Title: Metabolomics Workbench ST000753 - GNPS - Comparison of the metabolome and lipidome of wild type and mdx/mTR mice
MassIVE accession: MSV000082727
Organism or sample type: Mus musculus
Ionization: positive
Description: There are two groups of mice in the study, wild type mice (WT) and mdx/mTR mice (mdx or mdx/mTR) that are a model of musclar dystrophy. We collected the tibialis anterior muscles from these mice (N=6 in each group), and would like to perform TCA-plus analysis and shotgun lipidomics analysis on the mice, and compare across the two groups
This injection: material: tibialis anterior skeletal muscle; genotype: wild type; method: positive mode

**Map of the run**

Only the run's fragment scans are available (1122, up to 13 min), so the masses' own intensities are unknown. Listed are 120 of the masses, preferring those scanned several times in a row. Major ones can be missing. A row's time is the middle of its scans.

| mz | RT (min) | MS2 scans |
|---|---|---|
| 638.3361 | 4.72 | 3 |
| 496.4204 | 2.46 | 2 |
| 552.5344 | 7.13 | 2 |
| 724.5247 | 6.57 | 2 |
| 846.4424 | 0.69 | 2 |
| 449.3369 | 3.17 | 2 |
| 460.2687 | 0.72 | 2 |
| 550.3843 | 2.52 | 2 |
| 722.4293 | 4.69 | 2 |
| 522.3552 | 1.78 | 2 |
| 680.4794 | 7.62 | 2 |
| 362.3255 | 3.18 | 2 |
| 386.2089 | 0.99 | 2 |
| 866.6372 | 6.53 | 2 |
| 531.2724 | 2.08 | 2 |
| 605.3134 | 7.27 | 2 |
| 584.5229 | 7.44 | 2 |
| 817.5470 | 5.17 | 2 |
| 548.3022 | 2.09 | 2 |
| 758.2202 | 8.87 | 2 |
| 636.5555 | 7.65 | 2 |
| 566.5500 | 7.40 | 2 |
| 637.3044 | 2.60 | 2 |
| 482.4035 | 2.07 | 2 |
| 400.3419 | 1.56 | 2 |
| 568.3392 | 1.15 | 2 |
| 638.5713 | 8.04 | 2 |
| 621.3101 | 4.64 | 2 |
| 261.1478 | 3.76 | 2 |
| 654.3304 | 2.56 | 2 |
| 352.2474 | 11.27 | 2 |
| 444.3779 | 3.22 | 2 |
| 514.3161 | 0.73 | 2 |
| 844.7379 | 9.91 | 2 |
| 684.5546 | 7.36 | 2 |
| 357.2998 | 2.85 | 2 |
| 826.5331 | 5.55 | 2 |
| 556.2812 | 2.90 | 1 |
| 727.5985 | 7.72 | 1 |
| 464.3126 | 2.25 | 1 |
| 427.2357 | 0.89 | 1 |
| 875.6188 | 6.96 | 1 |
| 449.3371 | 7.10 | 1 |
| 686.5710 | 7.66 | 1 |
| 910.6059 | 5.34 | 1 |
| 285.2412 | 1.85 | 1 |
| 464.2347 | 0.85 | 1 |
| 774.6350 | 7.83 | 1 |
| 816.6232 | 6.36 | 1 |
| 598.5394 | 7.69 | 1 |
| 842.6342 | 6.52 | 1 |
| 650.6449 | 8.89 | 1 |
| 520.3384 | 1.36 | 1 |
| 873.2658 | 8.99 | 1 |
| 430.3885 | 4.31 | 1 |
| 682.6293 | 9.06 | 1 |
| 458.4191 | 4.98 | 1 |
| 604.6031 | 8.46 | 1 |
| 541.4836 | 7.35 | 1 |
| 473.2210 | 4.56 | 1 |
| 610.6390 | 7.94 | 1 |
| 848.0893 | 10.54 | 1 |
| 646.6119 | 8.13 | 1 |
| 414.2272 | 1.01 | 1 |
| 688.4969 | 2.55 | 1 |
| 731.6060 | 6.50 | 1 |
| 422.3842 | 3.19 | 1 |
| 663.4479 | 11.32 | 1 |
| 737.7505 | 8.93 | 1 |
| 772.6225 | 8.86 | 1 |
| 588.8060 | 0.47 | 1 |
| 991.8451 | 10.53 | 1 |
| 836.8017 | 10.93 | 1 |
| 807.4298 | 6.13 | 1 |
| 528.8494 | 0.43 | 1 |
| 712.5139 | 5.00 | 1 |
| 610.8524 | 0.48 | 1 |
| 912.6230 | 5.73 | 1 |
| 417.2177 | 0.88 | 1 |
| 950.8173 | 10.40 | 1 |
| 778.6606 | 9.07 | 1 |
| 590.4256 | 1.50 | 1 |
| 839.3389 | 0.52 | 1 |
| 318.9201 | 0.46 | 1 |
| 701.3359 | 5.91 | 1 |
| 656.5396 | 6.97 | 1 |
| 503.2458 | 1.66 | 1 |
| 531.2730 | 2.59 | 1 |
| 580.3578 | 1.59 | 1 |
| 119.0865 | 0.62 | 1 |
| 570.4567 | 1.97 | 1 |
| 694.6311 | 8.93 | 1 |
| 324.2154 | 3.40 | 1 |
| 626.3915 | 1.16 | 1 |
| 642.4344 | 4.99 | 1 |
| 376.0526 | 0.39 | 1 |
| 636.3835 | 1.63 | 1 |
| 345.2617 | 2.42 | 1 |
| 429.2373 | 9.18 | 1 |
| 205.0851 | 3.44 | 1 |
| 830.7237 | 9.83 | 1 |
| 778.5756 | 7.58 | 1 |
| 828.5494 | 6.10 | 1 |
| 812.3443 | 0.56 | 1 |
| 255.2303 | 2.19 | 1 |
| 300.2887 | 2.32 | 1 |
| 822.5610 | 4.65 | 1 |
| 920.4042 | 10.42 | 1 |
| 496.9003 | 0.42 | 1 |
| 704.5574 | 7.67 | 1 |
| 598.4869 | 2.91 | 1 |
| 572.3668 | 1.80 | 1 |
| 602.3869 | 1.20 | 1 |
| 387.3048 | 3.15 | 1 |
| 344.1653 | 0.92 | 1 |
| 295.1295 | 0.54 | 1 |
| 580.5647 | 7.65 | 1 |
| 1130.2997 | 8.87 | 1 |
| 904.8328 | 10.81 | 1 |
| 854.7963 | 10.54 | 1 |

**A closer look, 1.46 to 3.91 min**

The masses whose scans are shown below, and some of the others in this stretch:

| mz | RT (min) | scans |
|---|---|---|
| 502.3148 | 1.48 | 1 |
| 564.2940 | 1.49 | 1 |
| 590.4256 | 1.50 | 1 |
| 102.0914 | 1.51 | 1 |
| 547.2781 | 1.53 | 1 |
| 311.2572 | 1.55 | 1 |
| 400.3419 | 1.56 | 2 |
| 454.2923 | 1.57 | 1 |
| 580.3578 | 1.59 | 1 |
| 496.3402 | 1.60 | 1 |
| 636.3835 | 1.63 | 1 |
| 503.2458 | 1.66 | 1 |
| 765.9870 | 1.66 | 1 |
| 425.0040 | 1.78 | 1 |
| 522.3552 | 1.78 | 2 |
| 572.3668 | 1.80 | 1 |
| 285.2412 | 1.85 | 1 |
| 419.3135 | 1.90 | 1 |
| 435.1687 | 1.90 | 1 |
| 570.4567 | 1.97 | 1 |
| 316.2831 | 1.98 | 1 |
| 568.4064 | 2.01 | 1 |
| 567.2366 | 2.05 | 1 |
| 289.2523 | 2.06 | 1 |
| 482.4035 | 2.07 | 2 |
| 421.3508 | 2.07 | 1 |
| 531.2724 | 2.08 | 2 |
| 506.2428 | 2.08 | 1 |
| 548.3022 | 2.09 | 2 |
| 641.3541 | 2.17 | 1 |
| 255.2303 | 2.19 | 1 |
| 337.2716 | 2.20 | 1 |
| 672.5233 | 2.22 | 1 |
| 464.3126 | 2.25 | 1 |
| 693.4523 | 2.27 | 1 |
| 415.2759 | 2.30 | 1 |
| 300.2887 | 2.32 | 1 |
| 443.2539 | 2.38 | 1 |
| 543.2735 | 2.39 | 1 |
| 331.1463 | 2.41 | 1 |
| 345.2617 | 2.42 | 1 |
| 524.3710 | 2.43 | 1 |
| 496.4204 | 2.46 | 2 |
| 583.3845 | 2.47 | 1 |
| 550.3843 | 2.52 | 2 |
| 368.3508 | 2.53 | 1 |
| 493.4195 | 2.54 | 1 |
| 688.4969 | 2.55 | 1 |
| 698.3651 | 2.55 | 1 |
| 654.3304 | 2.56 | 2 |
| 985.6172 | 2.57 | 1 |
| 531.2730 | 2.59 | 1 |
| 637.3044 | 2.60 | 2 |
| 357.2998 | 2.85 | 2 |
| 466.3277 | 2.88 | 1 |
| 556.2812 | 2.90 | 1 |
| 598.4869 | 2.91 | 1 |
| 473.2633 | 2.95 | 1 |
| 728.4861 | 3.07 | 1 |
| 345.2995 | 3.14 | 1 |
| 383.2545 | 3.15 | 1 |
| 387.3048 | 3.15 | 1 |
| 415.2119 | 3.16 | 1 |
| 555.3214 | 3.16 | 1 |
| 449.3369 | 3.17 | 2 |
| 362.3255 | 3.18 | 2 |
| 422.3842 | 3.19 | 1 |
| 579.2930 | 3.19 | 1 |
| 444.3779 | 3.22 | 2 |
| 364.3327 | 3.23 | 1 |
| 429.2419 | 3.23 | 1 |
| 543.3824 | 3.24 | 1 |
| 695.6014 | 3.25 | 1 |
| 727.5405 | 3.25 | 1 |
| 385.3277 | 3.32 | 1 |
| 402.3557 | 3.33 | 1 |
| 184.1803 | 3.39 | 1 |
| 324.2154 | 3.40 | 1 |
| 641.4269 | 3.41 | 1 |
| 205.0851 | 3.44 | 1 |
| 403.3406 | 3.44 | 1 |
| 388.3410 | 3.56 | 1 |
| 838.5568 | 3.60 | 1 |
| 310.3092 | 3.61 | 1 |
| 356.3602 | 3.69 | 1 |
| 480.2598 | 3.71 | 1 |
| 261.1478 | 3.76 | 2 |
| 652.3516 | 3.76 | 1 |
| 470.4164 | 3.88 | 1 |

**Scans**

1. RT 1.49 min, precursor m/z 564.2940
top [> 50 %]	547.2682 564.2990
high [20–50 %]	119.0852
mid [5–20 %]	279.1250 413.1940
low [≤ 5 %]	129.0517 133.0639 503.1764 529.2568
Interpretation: Formula candidates: C33H42NO7+ 0.57; C31H43NNaO7+ 0.19. Under C33H42NO7+: assigned product ions: 547.2682 C33H39O7+, 413.1940 C24H29O6+, 133.0639 C9H9O+, 119.0852 C9H11+. Losses from the precursor: NH3 to 547.2682.

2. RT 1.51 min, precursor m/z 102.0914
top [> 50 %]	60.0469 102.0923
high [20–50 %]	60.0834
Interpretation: Tentative composition C5H12NO+.

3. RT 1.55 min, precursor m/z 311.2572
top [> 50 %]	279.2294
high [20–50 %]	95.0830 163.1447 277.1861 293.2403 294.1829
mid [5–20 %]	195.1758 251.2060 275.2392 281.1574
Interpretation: No annotation.

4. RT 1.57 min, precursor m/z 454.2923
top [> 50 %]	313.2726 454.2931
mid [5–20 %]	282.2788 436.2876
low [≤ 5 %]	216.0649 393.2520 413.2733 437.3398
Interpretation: [M+H]+ of LPE 16:0, C21H44NO7P (rule-based lipid annotation). The spectrum gives chain length, not branching or attachment site.
Assigned peaks: 282.2788 = C18H36NO+ loss of C3H9O6P; 313.2726 = C19H37O3+ loss of C2H8NO4P; 454.2931 = C21H45NO7P+ (precursor)

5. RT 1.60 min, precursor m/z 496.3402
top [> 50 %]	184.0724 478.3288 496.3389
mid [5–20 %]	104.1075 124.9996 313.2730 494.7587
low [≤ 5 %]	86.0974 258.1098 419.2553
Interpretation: [M+H]+ of LPC 16:0, C24H50NO7P (rule-based lipid annotation).
Assigned peaks: 104.1075 = C5H14NO+; 124.9996 = C2H6O4P+; 184.0724 = C5H15NO4P+; 258.1098 = C8H21NO6P+; 313.2730 = C19H37O3+ loss of C5H14NO4P; 419.2553 = C21H40O6P+; 478.3288 = C24H49NO6P+ loss of H2O; 496.3389 = C24H51NO7P+ (precursor)

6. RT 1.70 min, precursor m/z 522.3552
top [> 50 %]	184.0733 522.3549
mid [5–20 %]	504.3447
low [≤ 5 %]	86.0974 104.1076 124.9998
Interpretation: Fragments are those of a lysophosphatidylcholine. Mass fits LPC 18:1, C26H52NO7P, as [M+H]+.
Assigned peaks: 104.1076 = C5H14NO+; 184.0733 = C5H15NO4P+; 504.3447 = C26H51NO6P+ loss of H2O; 522.3549 = C26H53NO7P+ (precursor)

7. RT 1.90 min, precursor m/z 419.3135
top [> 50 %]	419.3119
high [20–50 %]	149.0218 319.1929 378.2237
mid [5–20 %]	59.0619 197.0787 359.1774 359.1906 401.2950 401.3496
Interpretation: Tentative composition C26H43O4+. This spectrum alone may not be enough to confirm it.

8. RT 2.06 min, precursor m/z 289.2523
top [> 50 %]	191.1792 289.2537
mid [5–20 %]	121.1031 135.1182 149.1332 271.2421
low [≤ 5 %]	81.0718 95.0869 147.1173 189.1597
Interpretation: Tentative composition C20H33O+. This spectrum alone may not be enough to confirm it.
Assigned peaks: 149.1332 = C11H17+ loss of C9H16O; 191.1792 = C14H23+ loss of C6H10O; 271.2421 = C20H31+ loss of H2O; 289.2537 = C20H33O+ (precursor)

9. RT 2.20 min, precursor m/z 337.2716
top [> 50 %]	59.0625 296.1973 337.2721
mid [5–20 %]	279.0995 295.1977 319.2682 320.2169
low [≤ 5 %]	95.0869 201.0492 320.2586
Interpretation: Tentative composition C21H37O3+.

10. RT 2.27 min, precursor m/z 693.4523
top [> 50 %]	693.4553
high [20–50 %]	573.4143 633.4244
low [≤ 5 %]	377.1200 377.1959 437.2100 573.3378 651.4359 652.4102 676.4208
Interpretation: Tentative composition C34H70KO11+. This ion alone may not settle the call.
Assigned peaks: 573.4143 = C30H62KO7+ loss of C4H8O4; 693.4553 = C34H70KO11+ (precursor)

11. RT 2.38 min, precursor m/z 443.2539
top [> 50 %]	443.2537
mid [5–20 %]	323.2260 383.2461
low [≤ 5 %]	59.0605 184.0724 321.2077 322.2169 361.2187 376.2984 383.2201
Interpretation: By mass alone: 59.0605 C2H7N2+.

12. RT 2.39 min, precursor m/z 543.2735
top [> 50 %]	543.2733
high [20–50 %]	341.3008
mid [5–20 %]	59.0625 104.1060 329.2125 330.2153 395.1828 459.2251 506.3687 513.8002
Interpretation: By mass alone: 104.1060 C5H14NO+.

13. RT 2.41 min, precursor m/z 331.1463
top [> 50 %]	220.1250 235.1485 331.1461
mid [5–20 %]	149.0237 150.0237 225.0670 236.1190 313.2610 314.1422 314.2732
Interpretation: Formula candidates: C18H20FN2O3+ 0.40.

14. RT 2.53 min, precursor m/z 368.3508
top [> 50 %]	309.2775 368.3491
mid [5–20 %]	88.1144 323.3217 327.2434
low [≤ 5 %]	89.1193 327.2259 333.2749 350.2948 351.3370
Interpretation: Formula candidates: C23H46NO2+ 0.35. Losses from the precursor: C3H9N to 309.2775.

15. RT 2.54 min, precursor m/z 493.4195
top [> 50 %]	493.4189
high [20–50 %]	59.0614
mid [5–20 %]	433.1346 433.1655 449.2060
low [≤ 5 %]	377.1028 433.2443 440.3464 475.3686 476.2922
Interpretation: Tentative composition C26H57N2O6+. This ion alone may not settle the call.

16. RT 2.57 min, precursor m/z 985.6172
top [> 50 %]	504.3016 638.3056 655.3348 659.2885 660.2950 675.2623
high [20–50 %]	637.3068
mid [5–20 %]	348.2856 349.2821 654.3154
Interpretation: Probably LPE 18:0, C23H48NO7P, as [2M+Na]+. This ion alone may not settle the call.
Assigned peaks: 348.2856 = C20H39NNaO2+; 349.2821 = C19H38N2NaO2+; 654.3154 = C27H55NNaO11P2+; 659.2885 = C26H54NaO13P2+; 675.2623 = C24H50N2NaO14P2+

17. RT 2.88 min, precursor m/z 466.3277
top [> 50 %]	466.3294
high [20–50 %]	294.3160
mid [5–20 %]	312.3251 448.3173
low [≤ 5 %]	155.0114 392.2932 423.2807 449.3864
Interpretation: C23H49NO6P+; most likely C23H48NO6P as [M+H]+. No structure assigned. Likely class: Glycerophospholipids.
Assigned peaks: 294.3160 = C20H40N+ loss of C3H9O6P; 312.3251 = C20H42NO+ loss of C3H7O5P; 392.2932 = C20H43NO4P+ loss of C3H6O2; 448.3173 = C23H47NO5P+ loss of H2O; 466.3294 = C23H49NO6P+ (precursor)

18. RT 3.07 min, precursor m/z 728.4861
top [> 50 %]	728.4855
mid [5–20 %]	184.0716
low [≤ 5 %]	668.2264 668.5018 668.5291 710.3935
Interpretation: Probably PS O-33:4, C39H70NO9P, as [M+H]+.
Assigned peaks: 728.4855 = C39H71NO9P+ (precursor)

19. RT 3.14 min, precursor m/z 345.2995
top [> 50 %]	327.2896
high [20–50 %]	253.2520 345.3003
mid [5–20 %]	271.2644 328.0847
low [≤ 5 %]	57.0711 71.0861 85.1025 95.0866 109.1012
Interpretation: Composition C20H41O4+; not identified further. Likely class: Glycerolipids.
Assigned peaks: 71.0861 = C5H11+; 253.2520 = C17H33O+ loss of C3H8O3; 271.2644 = C17H35O2+ loss of C3H6O2; 327.2896 = C20H39O3+ loss of H2O; 345.3003 = C20H41O4+ (precursor)

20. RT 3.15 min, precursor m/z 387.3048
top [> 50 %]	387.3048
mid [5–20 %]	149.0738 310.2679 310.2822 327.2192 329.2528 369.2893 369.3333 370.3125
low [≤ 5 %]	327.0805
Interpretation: Unassigned.

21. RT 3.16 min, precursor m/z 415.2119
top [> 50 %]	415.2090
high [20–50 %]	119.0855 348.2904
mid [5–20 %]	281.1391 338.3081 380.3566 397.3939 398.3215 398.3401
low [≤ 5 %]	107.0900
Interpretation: By mass alone: 119.0855 C9H11+.

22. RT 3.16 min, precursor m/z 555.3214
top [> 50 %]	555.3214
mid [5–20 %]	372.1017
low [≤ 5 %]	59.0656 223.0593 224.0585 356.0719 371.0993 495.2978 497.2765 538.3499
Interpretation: Tentative composition C27H52KN2O5S+. This ion alone may not settle the call.

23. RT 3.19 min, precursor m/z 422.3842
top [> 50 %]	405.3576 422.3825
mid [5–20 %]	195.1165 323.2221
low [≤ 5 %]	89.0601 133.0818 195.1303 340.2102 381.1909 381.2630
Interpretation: Tentative composition C23H52NO5+. This spectrum alone may not be enough to confirm it.
Ranked candidates for C23H48O5 [M+NH4]+: 2-[2-[2-(2-pentadecoxyethoxy)ethoxy]ethoxy]ethanol, CCCCCCCCCCCCCCCOCCOCCOCCOCCO (0.26); not listed (0.74)
Assigned peaks: 405.3576 = C23H49O5+ loss of NH3; 422.3825 = C23H52NO5+ (precursor)

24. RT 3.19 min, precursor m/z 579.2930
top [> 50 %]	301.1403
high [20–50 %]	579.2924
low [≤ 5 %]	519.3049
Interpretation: Composition C32H44NaO8+; not identified further.
Assigned peaks: 301.1403 = C16H22NaO4+; 579.2924 = C32H44NaO8+ (precursor)

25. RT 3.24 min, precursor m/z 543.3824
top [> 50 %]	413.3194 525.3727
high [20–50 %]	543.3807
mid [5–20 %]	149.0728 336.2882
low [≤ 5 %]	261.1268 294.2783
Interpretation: C29H55N2O5S+; most likely C29H54N2O5S as [M+H]+. No structure assigned. Likely class: Fatty Acyls.
Ranked candidates for C29H54N2O5S [M+H]+: CCCCCCCCC=CCCCCCCCC(=O)SCCNC(=O)CCNC(=O)C(O)C(C)(C)CO (in silico) (0.17); not listed (0.83)
Assigned peaks: 336.2882 = C21H38NO2+; 413.3194 = C23H45N2O2S+ loss of C6H10O3; 525.3727 = C29H53N2O4S+ loss of H2O; 543.3807 = C29H55N2O5S+ (precursor)

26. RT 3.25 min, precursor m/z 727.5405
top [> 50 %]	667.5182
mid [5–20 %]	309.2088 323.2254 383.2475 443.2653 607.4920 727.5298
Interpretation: Formula candidates: C38H81O8P2+ 0.21. Losses from the precursor: C2H4O2 to 667.5182.

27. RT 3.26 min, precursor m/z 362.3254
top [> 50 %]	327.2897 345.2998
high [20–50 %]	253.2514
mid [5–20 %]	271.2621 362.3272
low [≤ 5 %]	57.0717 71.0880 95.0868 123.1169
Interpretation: Probably MG 17:0, C20H40O4, as [M+NH4]+.
Assigned peaks: 253.2514 = C17H33O+; 271.2621 = C17H35O2+ loss of C3H9NO2; 327.2897 = C20H39O3+ loss of H2O + NH3; 345.2998 = C20H41O4+ loss of NH3; 362.3272 = C20H44NO4+ (precursor)

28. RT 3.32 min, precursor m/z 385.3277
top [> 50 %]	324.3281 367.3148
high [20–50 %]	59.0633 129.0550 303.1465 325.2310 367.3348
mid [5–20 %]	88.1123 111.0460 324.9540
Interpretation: By mass alone: 129.0550 C6H9O3+, 88.1123 C5H14N+.

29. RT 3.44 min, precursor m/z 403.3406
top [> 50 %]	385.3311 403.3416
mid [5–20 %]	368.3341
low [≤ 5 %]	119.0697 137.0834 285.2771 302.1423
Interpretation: C23H47O5+; most likely C23H46O5 as [M+H]+. No structure assigned. Likely class: Fatty Acyls.
Ranked candidates for C23H46O5 [M+H]+: [3-hydroxy-2,2-bis(hydroxymethyl)propyl] octadecanoate, CCCCCCCCCCCCCCCCCC(=O)OCC(CO)(CO)CO (0.21); [2-hydroxy-3-(2-hydroxyethoxy)propyl] octadecanoate, CCCCCCCCCCCCCCCCCC(=O)OCC(O)COCCO (0.05); CC(C)CCCCCCCCCCCCCCC(=O)OCC(CO)(CO)CO (0.05); not listed (0.69)
Assigned peaks: 119.0697 = C5H11O3+; 385.3311 = C23H45O4+ loss of H2O; 403.3416 = C23H47O5+ (precursor)

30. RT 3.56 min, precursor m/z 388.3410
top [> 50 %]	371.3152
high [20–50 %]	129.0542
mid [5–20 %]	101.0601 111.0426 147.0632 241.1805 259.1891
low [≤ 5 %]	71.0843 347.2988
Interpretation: [M+NH4]+ of C22H42O4, probably Di(2-ethylhexyl) adipate, CCCCC(CC)COC(=O)CCCCC(=O)OCC(CC)CCCC. Likely class: Fatty Acyls.
Ranked candidates for C22H42O4 [M+NH4]+: Di(2-ethylhexyl) adipate, CCCCC(CC)COC(=O)CCCCC(=O)OCC(CC)CCCC (0.85); Dioctyl adipate, CCCCCCCCOC(=O)CCCCC(=O)OCCCCCCCC (0.07); not listed (0.08)
Assigned peaks: 101.0601 = C5H9O2+; 129.0542 = C6H9O3+; 259.1891 = C14H27O4+ (piece *OC(=O)CCCCC(=O)OCC(CC)CCCC); 371.3152 = C22H43O4+ loss of NH3

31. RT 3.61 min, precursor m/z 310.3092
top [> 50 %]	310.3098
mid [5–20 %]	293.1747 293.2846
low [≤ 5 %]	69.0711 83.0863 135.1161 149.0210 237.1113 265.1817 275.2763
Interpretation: By mass alone: 83.0863 C6H11+.

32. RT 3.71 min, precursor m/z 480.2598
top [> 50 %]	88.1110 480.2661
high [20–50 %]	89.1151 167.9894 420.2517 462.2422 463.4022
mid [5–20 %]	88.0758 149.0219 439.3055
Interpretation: By mass alone: 88.1110 C5H14N+, 88.0758 C4H10NO+.

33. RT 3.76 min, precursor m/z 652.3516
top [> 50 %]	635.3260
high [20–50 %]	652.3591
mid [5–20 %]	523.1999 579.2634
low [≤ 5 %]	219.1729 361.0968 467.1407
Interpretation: Tentative composition C34H56NO7P2+.
Assigned peaks: 523.1999 = C26H37O7P2+ loss of C8H19N; 579.2634 = C30H45O7P2+ loss of C4H11N; 635.3260 = C34H53O7P2+ loss of NH3; 652.3591 = C34H56NO7P2+ (precursor)

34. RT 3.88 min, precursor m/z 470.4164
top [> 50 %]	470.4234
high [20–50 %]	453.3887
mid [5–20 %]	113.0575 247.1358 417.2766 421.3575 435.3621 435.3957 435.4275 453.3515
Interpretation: Losses from the precursor: NH3 to 453.3887.

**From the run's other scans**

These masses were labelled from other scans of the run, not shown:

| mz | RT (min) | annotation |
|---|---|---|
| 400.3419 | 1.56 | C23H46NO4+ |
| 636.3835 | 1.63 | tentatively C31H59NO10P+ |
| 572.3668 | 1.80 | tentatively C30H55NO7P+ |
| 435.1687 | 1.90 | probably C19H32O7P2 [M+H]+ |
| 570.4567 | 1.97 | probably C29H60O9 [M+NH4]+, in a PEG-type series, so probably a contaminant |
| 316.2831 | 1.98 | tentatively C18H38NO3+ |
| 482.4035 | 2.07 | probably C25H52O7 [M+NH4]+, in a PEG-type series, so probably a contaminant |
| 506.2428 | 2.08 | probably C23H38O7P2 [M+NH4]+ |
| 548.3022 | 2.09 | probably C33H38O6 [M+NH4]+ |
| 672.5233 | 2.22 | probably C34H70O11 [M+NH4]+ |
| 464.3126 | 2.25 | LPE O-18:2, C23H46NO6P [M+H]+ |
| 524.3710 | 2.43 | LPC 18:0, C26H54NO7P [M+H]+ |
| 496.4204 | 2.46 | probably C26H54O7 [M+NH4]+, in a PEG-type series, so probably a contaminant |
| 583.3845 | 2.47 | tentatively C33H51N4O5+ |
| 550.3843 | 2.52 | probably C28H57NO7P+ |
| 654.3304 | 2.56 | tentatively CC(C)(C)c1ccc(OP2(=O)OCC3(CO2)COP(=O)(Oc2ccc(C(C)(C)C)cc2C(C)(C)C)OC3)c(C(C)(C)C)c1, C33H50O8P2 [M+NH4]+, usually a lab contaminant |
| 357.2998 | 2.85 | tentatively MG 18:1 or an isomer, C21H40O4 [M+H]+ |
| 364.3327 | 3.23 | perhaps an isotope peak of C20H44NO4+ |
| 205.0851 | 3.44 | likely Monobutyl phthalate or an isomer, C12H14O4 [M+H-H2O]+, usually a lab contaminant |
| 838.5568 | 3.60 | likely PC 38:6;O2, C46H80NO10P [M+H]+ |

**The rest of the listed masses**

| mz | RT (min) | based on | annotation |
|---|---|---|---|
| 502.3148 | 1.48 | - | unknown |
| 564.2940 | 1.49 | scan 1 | unknown |
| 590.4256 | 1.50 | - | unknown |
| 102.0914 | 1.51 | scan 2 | tentatively C5H12NO+ |
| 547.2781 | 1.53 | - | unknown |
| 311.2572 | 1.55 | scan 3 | unknown |
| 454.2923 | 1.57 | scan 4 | LPE 16:0, C21H44NO7P [M+H]+ |
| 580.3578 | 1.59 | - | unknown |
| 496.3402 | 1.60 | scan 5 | LPC 16:0, C24H50NO7P [M+H]+ |
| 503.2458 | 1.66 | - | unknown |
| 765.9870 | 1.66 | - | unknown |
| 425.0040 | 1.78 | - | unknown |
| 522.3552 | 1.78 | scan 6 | LPC 18:1, C26H52NO7P [M+H]+ |
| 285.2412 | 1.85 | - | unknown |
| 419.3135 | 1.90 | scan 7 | tentatively C26H43O4+ |
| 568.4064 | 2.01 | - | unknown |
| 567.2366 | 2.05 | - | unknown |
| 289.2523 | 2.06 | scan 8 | tentatively C20H33O+ |
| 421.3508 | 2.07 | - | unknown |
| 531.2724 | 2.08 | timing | probably [M+H]+ of the molecule that gives 548.3022 (C33H38O6) |
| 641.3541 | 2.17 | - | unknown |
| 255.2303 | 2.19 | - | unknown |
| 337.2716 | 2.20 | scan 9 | tentatively C21H37O3+ |
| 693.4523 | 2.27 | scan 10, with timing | probably [M+K]+ of the molecule that gives 672.5233 (C34H70O11) |
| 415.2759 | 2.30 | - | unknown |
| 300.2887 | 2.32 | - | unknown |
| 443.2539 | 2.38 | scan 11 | unknown |
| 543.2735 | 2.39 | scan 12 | unknown |
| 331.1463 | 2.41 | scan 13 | unknown |
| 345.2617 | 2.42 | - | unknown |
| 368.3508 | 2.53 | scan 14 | unknown |
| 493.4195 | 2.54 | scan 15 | tentatively C26H57N2O6+ |
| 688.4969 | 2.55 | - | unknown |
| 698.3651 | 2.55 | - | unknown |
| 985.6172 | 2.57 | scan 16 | likely LPE 18:0, C23H48NO7P [2M+Na]+ |
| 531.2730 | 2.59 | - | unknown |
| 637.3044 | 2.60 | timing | probably [M+H]+ of the molecule that gives 654.3304 (C33H50O8P2), usually a lab contaminant |
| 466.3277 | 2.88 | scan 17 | probably C23H48NO6P [M+H]+ |
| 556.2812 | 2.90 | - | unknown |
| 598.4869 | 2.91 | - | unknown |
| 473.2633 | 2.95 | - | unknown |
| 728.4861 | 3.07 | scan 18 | likely PS O-33:4, C39H70NO9P [M+H]+ |
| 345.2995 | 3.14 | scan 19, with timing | probably [M+H]+ of the molecule that gives 362.3255 (likely MG 17:0) |
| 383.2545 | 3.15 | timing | probably [M+K]+ of the molecule that gives 362.3255 (likely MG 17:0) |
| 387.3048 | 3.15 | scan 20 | unknown |
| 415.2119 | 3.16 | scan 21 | unknown |
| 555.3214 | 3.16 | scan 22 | tentatively C27H52KN2O5S+ |
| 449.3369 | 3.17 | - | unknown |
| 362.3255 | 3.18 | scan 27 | likely MG 17:0, C20H40O4 [M+NH4]+ |
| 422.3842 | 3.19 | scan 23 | tentatively C23H52NO5+ |
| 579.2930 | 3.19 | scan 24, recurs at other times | C32H44NaO8+ (perhaps background, or a peak's tail) |
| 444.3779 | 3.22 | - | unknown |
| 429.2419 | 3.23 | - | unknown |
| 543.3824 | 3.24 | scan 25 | probably C29H54N2O5S [M+H]+ |
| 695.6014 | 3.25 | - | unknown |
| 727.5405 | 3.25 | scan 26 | unknown |
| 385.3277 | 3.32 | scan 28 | unknown |
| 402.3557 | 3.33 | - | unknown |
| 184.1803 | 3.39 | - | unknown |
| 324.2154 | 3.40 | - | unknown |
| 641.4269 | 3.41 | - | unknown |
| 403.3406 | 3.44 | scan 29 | probably C23H46O5 [M+H]+ |
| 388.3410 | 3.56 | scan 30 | likely Di(2-ethylhexyl) adipate, C22H42O4 [M+NH4]+, usually a lab contaminant |
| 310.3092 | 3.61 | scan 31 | unknown |
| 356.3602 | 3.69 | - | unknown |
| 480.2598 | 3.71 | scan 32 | unknown |
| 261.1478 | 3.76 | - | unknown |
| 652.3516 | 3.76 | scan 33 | tentatively C34H56NO7P2+ |
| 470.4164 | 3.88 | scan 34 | unknown |

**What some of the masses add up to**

- At 2.09 min, 2 masses probably come from one molecule, C33H38O6: 548.3022 [M+NH4]+ and 531.2724 [M+H]+.
- At 2.22 min, 2 masses probably come from one molecule, C34H70O11: 672.5233 [M+NH4]+ and 693.4523 [M+K]+.
- At 2.56 min, 2 masses probably come from one molecule, tentatively CC(C)(C)c1ccc(OP2(=O)OCC3(CO2)COP(=O)(Oc2ccc(C(C)(C)C)cc2C(C)(C)C)OC3)c(C(C)(C)C)c1 (C33H50O8P2), usually a lab contaminant: 654.3304 [M+NH4]+ and 637.3044 [M+H]+.
- At 3.18 min, 3 masses probably come from one molecule, likely MG 17:0 (C20H40O4): 362.3255 [M+NH4]+, 345.2995 [M+H]+ and 383.2545 [M+K]+.